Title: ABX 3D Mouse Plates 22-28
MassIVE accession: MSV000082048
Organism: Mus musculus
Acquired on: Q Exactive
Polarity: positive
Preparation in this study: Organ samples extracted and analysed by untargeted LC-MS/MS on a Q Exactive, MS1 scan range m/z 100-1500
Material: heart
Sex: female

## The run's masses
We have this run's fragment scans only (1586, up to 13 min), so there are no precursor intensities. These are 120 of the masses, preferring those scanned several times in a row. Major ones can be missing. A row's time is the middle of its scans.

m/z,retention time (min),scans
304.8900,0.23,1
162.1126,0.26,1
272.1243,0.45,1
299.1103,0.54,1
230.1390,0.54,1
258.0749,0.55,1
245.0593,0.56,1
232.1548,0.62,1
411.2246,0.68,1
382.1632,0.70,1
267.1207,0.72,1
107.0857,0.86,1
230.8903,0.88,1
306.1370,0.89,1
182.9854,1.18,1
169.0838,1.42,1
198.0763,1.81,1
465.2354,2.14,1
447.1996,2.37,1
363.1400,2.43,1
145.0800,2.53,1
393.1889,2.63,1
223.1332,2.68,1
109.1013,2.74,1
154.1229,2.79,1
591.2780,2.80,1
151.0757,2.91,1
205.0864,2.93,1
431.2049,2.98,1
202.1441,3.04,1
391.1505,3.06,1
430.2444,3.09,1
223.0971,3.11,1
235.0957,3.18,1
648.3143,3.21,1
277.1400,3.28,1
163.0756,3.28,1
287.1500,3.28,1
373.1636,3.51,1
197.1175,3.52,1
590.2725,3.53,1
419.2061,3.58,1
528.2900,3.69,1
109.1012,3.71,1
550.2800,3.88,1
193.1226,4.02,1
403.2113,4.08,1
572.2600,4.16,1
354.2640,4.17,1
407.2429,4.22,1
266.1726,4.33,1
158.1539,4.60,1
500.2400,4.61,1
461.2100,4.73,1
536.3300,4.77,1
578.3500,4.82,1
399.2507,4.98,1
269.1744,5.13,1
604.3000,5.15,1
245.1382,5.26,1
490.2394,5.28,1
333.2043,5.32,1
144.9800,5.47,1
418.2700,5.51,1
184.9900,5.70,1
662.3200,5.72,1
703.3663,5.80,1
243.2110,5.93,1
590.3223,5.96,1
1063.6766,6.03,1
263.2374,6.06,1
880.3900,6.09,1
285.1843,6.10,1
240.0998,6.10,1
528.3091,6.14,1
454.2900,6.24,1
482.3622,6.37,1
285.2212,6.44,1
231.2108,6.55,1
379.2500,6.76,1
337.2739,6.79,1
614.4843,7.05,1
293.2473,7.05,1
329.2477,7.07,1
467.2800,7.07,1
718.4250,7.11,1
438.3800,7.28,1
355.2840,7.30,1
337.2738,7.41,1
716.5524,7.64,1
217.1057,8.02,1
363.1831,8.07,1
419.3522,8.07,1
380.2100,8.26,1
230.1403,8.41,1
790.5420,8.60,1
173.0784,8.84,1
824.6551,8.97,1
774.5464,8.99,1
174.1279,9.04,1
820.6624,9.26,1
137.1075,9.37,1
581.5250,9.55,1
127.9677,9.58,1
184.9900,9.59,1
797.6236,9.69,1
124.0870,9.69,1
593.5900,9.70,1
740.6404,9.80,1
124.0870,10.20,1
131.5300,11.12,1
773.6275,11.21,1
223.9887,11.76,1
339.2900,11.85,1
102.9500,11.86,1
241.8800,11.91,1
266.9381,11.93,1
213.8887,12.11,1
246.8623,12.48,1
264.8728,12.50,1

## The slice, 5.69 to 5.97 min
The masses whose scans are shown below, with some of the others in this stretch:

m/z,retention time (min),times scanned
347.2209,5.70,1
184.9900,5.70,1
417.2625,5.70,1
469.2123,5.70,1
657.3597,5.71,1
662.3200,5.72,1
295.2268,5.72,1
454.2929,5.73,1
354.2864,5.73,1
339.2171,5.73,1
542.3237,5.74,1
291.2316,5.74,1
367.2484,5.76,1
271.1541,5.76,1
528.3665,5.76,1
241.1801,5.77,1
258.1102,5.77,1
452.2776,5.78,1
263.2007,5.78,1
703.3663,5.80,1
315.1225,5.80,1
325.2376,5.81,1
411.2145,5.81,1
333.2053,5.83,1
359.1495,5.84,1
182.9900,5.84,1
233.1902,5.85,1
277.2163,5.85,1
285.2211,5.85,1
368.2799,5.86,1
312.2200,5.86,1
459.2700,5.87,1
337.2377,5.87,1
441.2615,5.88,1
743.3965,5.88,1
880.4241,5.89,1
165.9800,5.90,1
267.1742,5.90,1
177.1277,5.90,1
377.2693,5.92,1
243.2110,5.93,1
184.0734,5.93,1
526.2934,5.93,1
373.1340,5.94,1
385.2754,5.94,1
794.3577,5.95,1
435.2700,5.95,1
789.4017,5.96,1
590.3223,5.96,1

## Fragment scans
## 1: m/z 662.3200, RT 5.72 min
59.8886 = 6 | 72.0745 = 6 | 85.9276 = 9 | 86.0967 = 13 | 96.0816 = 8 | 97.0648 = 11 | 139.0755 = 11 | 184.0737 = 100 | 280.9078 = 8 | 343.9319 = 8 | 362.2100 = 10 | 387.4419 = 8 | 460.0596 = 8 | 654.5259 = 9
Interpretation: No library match. No formula scored well. Fragments with one fitting formula: 97.0648 C6H9O+, 96.0816 C6H10N+, 86.0967 C5H12N+.

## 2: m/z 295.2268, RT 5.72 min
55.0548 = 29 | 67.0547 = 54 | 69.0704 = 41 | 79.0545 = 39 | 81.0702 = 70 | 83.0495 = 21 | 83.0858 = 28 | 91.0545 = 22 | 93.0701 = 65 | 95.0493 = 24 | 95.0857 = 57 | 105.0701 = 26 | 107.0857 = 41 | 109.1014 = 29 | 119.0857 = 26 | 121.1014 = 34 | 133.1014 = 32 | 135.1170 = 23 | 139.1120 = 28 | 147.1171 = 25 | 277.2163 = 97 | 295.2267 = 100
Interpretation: Composition C18H31O3+; not identified further. (p = 1.00).
Annotated peaks: 295.2267 C18H31O3+ precursor; 277.2163 C18H29O2+ loss of H2O; 147.1171 C11H15+; 139.1120 C9H15O+; 135.1170 C10H15+; 133.1014 C10H13+; 121.1014 C9H13+; 119.0857 C9H11+; 109.1014 C8H13+; 107.0857 C8H11+; 105.0701 C8H9+; 95.0857 C7H11+; 95.0493 C6H7O+; 93.0701 C7H9+; 91.0545 C7H7+; 83.0858 C6H11+; 83.0495 C5H7O+; 81.0702 C6H9+; 79.0545 C6H7+; 69.0704 C5H9+; 67.0547 C5H7+; 55.0548 C4H7+

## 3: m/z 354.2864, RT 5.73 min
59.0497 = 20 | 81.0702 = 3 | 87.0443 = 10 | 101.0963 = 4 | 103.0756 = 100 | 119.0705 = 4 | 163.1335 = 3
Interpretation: C17H40NO6+; most likely C17H36O6 as [M+NH4]+. No structure assigned. (p = 0.93). Likely class: Organooxygen compounds.
Annotated peaks: 103.0756 C5H11O2+; 87.0443 C4H7O2+; 59.0497 C3H7O+
Chance of each structure for C17H36O6 [M+NH4]+: CCCCOCCOCCOCOCCOCCOCCCC: 0.42; other: 0.58

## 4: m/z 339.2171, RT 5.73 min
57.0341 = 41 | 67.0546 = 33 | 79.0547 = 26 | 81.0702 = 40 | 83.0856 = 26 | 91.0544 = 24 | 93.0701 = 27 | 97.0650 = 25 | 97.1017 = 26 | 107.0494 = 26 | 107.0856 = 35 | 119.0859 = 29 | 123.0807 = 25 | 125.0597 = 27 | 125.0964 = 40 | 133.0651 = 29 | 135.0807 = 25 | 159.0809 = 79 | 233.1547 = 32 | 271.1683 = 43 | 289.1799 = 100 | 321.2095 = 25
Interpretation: Composition C19H31O5+; not identified further. (p = 1.00).
Annotated peaks: 289.1799 C18H25O3+; 233.1547 C15H21O2+; 159.0809 C11H11O+; 135.0807 C9H11O+; 133.0651 C9H9O+; 125.0964 C8H13O+; 125.0597 C7H9O2+; 123.0807 C8H11O+; 119.0859 C9H11+; 107.0856 C8H11+; 107.0494 C7H7O+; 97.1017 C7H13+; 97.0650 C6H9O+; 93.0701 C7H9+; 91.0544 C7H7+; 83.0856 C6H11+; 81.0702 C6H9+; 79.0547 C6H7+; 67.0546 C5H7+; 57.0341 C3H5O+

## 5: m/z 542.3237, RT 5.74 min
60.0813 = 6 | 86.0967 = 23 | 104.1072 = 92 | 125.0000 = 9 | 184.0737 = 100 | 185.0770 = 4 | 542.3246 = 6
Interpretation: Fragments are those of a lysophosphatidylcholine. Mass fits LPC 20:5, C28H48NO7P, as [M+H]+.
Annotated peaks: 542.3246 C28H49NO7P+ precursor; 184.0737 C5H15NO4P+; 125.0000 C2H6O4P+; 104.1072 C5H14NO+; 86.0967 C5H12N+; 60.0813 C3H10N+

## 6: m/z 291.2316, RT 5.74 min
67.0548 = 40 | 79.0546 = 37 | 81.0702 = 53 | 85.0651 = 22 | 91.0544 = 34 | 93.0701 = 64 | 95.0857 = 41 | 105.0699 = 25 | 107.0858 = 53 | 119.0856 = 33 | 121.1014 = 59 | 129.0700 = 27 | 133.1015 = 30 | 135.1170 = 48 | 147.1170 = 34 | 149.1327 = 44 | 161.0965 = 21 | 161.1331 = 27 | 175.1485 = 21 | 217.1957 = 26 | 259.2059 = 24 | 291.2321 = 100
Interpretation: Composition C19H31O2+; not identified further. (p = 1.00).
Annotated peaks: 291.2321 C19H31O2+ precursor; 259.2059 C18H27O+ loss of CH4O; 217.1957 C16H25+ loss of C3H6O2; 175.1485 C13H19+; 161.1331 C12H17+; 161.0965 C11H13O+; 149.1327 C11H17+; 147.1170 C11H15+; 135.1170 C10H15+; 133.1015 C10H13+; 129.0700 C10H9+; 121.1014 C9H13+; 119.0856 C9H11+; 107.0858 C8H11+; 105.0699 C8H9+; 95.0857 C7H11+; 93.0701 C7H9+; 91.0544 C7H7+; 85.0651 C5H9O+; 81.0702 C6H9+; 79.0546 C6H7+; 67.0548 C5H7+

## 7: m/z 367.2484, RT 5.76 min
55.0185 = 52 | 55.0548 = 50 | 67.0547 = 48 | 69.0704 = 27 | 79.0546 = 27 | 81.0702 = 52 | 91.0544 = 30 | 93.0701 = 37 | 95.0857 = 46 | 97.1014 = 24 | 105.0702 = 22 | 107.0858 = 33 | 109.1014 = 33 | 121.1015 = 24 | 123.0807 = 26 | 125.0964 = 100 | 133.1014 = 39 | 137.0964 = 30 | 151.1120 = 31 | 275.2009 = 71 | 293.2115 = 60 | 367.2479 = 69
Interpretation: Composition C21H35O5+; not identified further. (p = 1.00).
Annotated peaks: 367.2479 C21H35O5+ precursor; 293.2115 C18H29O3+ loss of C3H6O2; 275.2009 C18H27O2+ loss of C3H8O3; 151.1120 C10H15O+; 137.0964 C9H13O+; 133.1014 C10H13+; 125.0964 C8H13O+; 123.0807 C8H11O+; 121.1015 C9H13+; 109.1014 C8H13+; 107.0858 C8H11+; 105.0702 C8H9+; 97.1014 C7H13+; 95.0857 C7H11+; 93.0701 C7H9+; 91.0544 C7H7+; 81.0702 C6H9+; 79.0546 C6H7+; 69.0704 C5H9+; 67.0547 C5H7+; 55.0548 C4H7+; 55.0185 C3H3O+

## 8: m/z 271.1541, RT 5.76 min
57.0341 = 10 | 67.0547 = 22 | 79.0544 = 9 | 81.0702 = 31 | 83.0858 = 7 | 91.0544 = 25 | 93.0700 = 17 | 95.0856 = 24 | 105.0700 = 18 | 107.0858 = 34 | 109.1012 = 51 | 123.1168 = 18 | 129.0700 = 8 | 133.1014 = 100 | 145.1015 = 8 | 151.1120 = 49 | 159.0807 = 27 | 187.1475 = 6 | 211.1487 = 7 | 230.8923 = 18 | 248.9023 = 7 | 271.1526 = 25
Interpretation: Composition C14H23O5+; not identified further. (p = 0.98).
Annotated peaks: 271.1526 C14H23O5+ precursor; 159.0807 C11H11O+; 151.1120 C10H15O+; 145.1015 C11H13+; 133.1014 C10H13+; 129.0700 C10H9+; 123.1168 C9H15+; 109.1012 C8H13+; 107.0858 C8H11+; 105.0700 C8H9+; 95.0856 C7H11+; 93.0700 C7H9+; 91.0544 C7H7+; 83.0858 C6H11+; 81.0702 C6H9+; 79.0544 C6H7+; 67.0547 C5H7+; 57.0341 C3H5O+

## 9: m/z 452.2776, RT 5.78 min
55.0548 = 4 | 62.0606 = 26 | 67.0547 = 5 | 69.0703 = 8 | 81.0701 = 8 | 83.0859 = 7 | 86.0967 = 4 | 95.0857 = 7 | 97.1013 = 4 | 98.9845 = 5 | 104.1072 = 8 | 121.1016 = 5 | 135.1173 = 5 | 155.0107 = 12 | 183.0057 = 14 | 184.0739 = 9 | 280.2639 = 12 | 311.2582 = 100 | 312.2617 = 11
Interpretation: Composition C21H43NO7P+; not identified further. (p = 1.00). Likely class: Glycerophospholipids.
Annotated peaks: 311.2582 C19H35O3+; 280.2639 C18H34NO+; 184.0739 C5H15NO4P+; 183.0057 C4H8O6P+; 155.0107 C3H8O5P+; 135.1173 C10H15+; 121.1016 C9H13+; 104.1072 C5H14NO+; 98.9845 H4O4P+; 97.1013 C7H13+; 95.0857 C7H11+; 86.0967 C5H12N+; 83.0859 C6H11+; 81.0701 C6H9+; 69.0703 C5H9+; 67.0547 C5H7+; 62.0606 C2H8NO+; 55.0548 C4H7+

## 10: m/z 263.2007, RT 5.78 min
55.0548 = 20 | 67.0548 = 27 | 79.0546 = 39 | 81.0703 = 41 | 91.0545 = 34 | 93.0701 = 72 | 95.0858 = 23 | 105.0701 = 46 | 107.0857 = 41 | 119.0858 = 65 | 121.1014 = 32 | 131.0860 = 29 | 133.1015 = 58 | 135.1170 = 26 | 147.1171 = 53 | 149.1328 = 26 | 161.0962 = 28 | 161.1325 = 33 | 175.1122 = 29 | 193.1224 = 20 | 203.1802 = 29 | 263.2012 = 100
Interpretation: Composition C17H27O2+; not identified further. (p = 1.00).
Annotated peaks: 263.2012 C17H27O2+ precursor; 203.1802 C15H23+ loss of C2H4O2; 193.1224 C12H17O2+ loss of C5H10; 175.1122 C12H15O+ loss of C5H12O; 161.1325 C12H17+; 161.0962 C11H13O+; 149.1328 C11H17+; 147.1171 C11H15+; 135.1170 C10H15+; 133.1015 C10H13+; 131.0860 C10H11+; 121.1014 C9H13+; 119.0858 C9H11+; 107.0857 C8H11+; 105.0701 C8H9+; 95.0858 C7H11+; 93.0701 C7H9+; 91.0545 C7H7+; 81.0703 C6H9+; 79.0546 C6H7+; 67.0548 C5H7+; 55.0548 C4H7+

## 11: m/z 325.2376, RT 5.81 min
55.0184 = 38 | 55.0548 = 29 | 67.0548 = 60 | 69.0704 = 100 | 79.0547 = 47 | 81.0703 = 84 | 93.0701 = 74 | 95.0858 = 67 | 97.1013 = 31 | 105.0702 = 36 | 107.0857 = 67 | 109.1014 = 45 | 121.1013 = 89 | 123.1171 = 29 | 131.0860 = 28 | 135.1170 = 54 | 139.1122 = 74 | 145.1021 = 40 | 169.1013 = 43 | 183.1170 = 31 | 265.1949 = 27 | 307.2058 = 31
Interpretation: Composition C19H33O4+; not identified further. (p = 1.00).
Annotated peaks: 169.1013 C13H13+; 145.1021 C11H13+; 139.1122 C9H15O+; 135.1170 C10H15+; 131.0860 C10H11+; 123.1171 C9H15+; 121.1013 C9H13+; 109.1014 C8H13+; 107.0857 C8H11+; 105.0702 C8H9+; 97.1013 C7H13+; 95.0858 C7H11+; 93.0701 C7H9+; 81.0703 C6H9+; 79.0547 C6H7+; 69.0704 C5H9+; 67.0548 C5H7+; 55.0548 C4H7+; 55.0184 C3H3O+

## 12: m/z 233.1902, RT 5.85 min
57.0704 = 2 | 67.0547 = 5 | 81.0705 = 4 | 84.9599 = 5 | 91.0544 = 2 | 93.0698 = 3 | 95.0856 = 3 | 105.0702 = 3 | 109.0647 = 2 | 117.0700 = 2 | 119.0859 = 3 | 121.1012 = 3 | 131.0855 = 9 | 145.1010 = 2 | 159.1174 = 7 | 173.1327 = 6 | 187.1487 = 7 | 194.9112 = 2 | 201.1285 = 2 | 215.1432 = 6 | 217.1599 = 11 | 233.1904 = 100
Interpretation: Composition C16H25O+; not identified further. (p = 0.99).
Annotated peaks: 233.1904 C16H25O+ precursor; 217.1599 C15H21O+ loss of CH4; 187.1487 C14H19+ loss of C2H6O; 173.1327 C13H17+ loss of C3H8O; 159.1174 C12H15+ loss of C4H10O; 145.1010 C11H13+ loss of C5H12O; 131.0855 C10H11+; 121.1012 C9H13+; 119.0859 C9H11+; 117.0700 C9H9+; 109.0647 C7H9O+; 105.0702 C8H9+; 95.0856 C7H11+; 93.0698 C7H9+; 91.0544 C7H7+; 81.0705 C6H9+; 67.0547 C5H7+; 57.0704 C4H9+

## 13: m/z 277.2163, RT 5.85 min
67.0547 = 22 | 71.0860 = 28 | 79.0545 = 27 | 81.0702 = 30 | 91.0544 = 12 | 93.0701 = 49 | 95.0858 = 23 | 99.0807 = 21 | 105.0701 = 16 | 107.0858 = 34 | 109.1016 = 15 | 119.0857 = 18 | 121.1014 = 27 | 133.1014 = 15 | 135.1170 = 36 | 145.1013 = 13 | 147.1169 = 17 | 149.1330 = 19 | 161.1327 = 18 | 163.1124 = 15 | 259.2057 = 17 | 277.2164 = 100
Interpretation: Composition C18H29O2+; not identified further. (p = 1.00).
Annotated peaks: 277.2164 C18H29O2+ precursor; 259.2057 C18H27O+ loss of H2O; 163.1124 C11H15O+; 161.1327 C12H17+; 149.1330 C11H17+; 147.1169 C11H15+; 145.1013 C11H13+; 135.1170 C10H15+; 133.1014 C10H13+; 121.1014 C9H13+; 119.0857 C9H11+; 109.1016 C8H13+; 107.0858 C8H11+; 105.0701 C8H9+; 99.0807 C6H11O+; 95.0858 C7H11+; 93.0701 C7H9+; 91.0544 C7H7+; 81.0702 C6H9+; 79.0545 C6H7+; 71.0860 C5H11+; 67.0547 C5H7+

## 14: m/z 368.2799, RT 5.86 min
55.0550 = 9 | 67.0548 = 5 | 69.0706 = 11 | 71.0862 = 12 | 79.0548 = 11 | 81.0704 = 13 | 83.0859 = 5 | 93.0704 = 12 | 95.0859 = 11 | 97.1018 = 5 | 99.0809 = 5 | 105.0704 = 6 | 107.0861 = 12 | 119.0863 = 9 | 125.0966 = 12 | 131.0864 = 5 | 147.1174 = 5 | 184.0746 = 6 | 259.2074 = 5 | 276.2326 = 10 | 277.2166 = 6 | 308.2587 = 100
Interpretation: Composition C21H38NO4+; not identified further. (p = 1.00).
Annotated peaks: 308.2587 C19H34NO2+ loss of C2H4O2; 277.2166 C18H29O2+ loss of C3H9NO2; 276.2326 C18H30NO+ loss of C3H8O3; 147.1174 C11H15+; 131.0864 C10H11+; 125.0966 C8H13O+; 119.0863 C9H11+; 107.0861 C8H11+; 105.0704 C8H9+; 99.0809 C6H11O+; 97.1018 C7H13+; 95.0859 C7H11+; 93.0704 C7H9+; 83.0859 C6H11+; 81.0704 C6H9+; 79.0548 C6H7+; 71.0862 C5H11+; 69.0706 C5H9+; 67.0548 C5H7+; 55.0550 C4H7+

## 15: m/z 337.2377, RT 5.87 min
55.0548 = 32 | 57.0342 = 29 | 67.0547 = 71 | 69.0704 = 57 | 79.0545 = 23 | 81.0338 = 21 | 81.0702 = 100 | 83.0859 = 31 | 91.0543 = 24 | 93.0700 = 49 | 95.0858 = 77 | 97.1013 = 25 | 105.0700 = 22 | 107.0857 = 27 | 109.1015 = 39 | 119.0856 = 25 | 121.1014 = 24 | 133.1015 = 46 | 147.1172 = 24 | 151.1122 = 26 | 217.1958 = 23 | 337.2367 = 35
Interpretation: Composition C20H33O4+; not identified further. (p = 1.00).
Annotated peaks: 337.2367 C20H33O4+ precursor; 217.1958 C16H25+; 151.1122 C10H15O+; 147.1172 C11H15+; 133.1015 C10H13+; 121.1014 C9H13+; 119.0856 C9H11+; 109.1015 C8H13+; 107.0857 C8H11+; 105.0700 C8H9+; 97.1013 C7H13+; 95.0858 C7H11+; 93.0700 C7H9+; 91.0543 C7H7+; 83.0859 C6H11+; 81.0702 C6H9+; 81.0338 C5H5O+; 79.0545 C6H7+; 69.0704 C5H9+; 67.0547 C5H7+; 57.0342 C3H5O+; 55.0548 C4H7+

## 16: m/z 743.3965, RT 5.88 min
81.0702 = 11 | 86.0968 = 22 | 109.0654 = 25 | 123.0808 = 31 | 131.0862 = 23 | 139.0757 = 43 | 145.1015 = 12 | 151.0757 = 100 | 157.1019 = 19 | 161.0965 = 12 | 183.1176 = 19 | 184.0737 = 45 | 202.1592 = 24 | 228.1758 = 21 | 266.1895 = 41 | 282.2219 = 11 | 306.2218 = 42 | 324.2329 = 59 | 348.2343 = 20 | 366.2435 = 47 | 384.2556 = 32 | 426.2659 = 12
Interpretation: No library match. Tentative formulas, best first: C36H59N2O14+ 0.29. Fragments with one fitting formula: 157.1019 C12H13+, 145.1015 C11H13+, 131.0862 C10H11+, 123.0808 C8H11O+, 109.0654 C7H9O+, 86.0968 C5H12N+, 81.0702 C6H9+.

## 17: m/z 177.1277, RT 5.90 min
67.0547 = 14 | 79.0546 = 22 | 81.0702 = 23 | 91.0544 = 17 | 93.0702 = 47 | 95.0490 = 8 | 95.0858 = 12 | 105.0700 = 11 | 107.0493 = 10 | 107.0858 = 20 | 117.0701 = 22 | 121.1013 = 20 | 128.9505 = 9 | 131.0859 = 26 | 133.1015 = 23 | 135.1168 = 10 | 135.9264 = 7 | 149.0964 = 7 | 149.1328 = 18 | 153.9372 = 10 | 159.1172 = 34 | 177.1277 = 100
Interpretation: Composition C12H17O+; not identified further. (p = 1.00).
Annotated peaks: 177.1277 C12H17O+ precursor; 159.1172 C12H15+ loss of H2O; 149.1328 C11H17+ loss of CO; 149.0964 C10H13O+ loss of C2H4; 135.1168 C10H15+ loss of C2H2O; 133.1015 C10H13+ loss of C2H4O; 131.0859 C10H11+ loss of C2H6O; 121.1013 C9H13+ loss of C3H4O; 117.0701 C9H9+ loss of C3H8O; 107.0858 C8H11+ loss of C4H6O; 107.0493 C7H7O+ loss of C5H10; 105.0700 C8H9+ loss of C4H8O; 95.0858 C7H11+ loss of C5H6O; 95.0490 C6H7O+ loss of C6H10; 93.0702 C7H9+ loss of C5H8O; 91.0544 C7H7+ loss of C5H10O; 81.0702 C6H9+ loss of C6H8O; 79.0546 C6H7+ loss of C6H10O; 67.0547 C5H7+

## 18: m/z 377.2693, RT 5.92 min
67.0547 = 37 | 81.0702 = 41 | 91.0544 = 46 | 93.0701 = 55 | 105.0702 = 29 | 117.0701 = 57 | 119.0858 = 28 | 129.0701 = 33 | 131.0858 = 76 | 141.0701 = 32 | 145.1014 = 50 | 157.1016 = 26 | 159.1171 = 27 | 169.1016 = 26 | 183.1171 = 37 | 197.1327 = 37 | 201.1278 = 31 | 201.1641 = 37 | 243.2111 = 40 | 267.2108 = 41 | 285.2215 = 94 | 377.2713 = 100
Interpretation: Composition C23H37O4+; not identified further. (p = 0.99).
Annotated peaks: 377.2713 C23H37O4+ precursor; 285.2215 C20H29O+ loss of C3H8O3; 267.2108 C20H27+; 243.2111 C18H27+; 201.1641 C15H21+; 201.1278 C14H17O+; 197.1327 C15H17+; 183.1171 C14H15+; 169.1016 C13H13+; 159.1171 C12H15+; 157.1016 C12H13+; 145.1014 C11H13+; 141.0701 C11H9+; 131.0858 C10H11+; 129.0701 C10H9+; 119.0858 C9H11+; 117.0701 C9H9+; 105.0702 C8H9+; 93.0701 C7H9+; 91.0544 C7H7+; 81.0702 C6H9+; 67.0547 C5H7+

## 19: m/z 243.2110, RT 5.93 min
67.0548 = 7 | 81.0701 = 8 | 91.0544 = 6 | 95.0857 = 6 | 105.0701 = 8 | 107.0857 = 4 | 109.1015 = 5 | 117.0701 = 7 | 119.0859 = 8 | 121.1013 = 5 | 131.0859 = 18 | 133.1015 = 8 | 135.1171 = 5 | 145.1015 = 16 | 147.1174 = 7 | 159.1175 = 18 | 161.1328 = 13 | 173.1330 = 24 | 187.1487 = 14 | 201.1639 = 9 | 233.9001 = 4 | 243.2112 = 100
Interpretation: Composition C18H27+; not identified further. (p = 1.00).
Annotated peaks: 243.2112 C18H27+ precursor; 201.1639 C15H21+ loss of C3H6; 187.1487 C14H19+ loss of C4H8; 173.1330 C13H17+ loss of C5H10; 161.1328 C12H17+ loss of C6H10; 159.1175 C12H15+ loss of C6H12; 147.1174 C11H15+ loss of C7H12; 145.1015 C11H13+ loss of C7H14; 135.1171 C10H15+; 133.1015 C10H13+; 131.0859 C10H11+; 121.1013 C9H13+; 119.0859 C9H11+; 117.0701 C9H9+; 109.1015 C8H13+; 107.0857 C8H11+; 105.0701 C8H9+; 95.0857 C7H11+; 91.0544 C7H7+; 81.0701 C6H9+; 67.0548 C5H7+

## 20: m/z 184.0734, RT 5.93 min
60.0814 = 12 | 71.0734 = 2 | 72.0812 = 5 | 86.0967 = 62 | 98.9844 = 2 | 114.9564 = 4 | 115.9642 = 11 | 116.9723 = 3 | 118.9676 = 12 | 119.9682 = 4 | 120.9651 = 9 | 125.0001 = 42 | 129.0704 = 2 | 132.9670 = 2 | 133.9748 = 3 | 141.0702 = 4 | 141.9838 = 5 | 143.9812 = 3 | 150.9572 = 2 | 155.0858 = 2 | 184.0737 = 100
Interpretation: Composition C5H15NO4P+; not identified further. (p = 1.00).
Annotated peaks: 184.0737 C5H15NO4P+ precursor; 125.0001 C2H6O4P+ loss of C3H9N; 86.0967 C5H12N+ loss of H3PO4; 72.0812 C4H10N+; 60.0814 C3H10N+

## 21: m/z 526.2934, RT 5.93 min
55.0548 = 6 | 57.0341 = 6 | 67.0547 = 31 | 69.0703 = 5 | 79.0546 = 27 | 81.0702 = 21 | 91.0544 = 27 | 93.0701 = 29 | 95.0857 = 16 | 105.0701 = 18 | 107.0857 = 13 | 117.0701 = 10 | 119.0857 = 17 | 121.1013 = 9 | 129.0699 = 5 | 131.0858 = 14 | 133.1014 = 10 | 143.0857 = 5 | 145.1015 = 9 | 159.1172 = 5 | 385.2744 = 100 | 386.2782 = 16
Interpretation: Level 3: LPE 22:6 | C27H44NO7P | [M+H]+.
Annotated peaks: 385.2744 C25H37O3+; 159.1172 C12H15+; 145.1015 C11H13+; 143.0857 C11H11+; 133.1014 C10H13+; 131.0858 C10H11+; 129.0699 C10H9+; 121.1013 C9H13+; 119.0857 C9H11+; 117.0701 C9H9+; 107.0857 C8H11+; 105.0701 C8H9+; 95.0857 C7H11+; 93.0701 C7H9+; 91.0544 C7H7+; 81.0702 C6H9+; 79.0546 C6H7+; 69.0703 C5H9+; 67.0547 C5H7+; 57.0341 C3H5O+; 55.0548 C4H7+

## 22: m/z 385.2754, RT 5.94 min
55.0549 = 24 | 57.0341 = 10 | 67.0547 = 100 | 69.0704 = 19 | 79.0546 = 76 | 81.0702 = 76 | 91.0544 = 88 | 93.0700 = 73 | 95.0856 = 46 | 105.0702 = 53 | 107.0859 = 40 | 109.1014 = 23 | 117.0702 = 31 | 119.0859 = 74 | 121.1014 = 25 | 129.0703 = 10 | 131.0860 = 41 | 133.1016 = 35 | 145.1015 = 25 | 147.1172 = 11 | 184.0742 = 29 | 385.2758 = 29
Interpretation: Composition C25H37O3+; not identified further. (p = 0.99).
Annotated peaks: 385.2758 C25H37O3+ precursor; 147.1172 C11H15+; 145.1015 C11H13+; 133.1016 C10H13+; 131.0860 C10H11+; 129.0703 C10H9+; 121.1014 C9H13+; 119.0859 C9H11+; 117.0702 C9H9+; 109.1014 C8H13+; 107.0859 C8H11+; 105.0702 C8H9+; 95.0856 C7H11+; 93.0700 C7H9+; 91.0544 C7H7+; 81.0702 C6H9+; 79.0546 C6H7+; 69.0704 C5H9+; 67.0547 C5H7+; 57.0341 C3H5O+; 55.0549 C4H7+

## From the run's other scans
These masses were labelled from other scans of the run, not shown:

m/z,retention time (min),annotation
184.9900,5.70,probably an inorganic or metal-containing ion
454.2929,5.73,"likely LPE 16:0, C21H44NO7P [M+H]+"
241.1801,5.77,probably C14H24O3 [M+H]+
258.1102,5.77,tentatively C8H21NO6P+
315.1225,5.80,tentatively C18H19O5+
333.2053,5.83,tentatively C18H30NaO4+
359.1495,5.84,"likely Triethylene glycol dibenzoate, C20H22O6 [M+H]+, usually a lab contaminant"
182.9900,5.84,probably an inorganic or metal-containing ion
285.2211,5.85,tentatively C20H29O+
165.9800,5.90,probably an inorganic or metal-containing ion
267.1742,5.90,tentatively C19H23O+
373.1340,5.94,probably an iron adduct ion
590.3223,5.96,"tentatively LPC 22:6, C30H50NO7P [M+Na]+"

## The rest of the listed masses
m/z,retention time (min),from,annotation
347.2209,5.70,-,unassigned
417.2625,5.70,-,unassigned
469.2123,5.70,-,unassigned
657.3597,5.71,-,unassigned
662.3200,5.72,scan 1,unassigned
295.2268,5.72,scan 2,C18H31O3+
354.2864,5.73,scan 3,probably C17H36O6 [M+NH4]+
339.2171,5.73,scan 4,C19H31O5+
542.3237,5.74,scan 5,"LPC 20:5, C28H48NO7P [M+H]+"
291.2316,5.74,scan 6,C19H31O2+
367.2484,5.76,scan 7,C21H35O5+
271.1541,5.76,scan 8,C14H23O5+
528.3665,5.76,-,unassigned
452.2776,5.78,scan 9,C21H43NO7P+
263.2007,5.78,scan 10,C17H27O2+
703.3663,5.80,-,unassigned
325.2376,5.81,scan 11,C19H33O4+
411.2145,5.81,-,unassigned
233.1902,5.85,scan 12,C16H25O+
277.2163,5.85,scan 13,C18H29O2+
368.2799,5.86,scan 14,C21H38NO4+
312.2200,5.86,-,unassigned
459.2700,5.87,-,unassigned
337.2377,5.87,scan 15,C20H33O4+
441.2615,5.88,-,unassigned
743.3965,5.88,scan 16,unassigned
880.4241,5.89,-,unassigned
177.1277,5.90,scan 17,C12H17O+
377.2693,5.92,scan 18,C23H37O4+
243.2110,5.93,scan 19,C18H27+
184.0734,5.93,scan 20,C5H15NO4P+
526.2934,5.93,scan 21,"LPE 22:6, C27H44NO7P [M+H]+"
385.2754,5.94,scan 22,C25H37O3+
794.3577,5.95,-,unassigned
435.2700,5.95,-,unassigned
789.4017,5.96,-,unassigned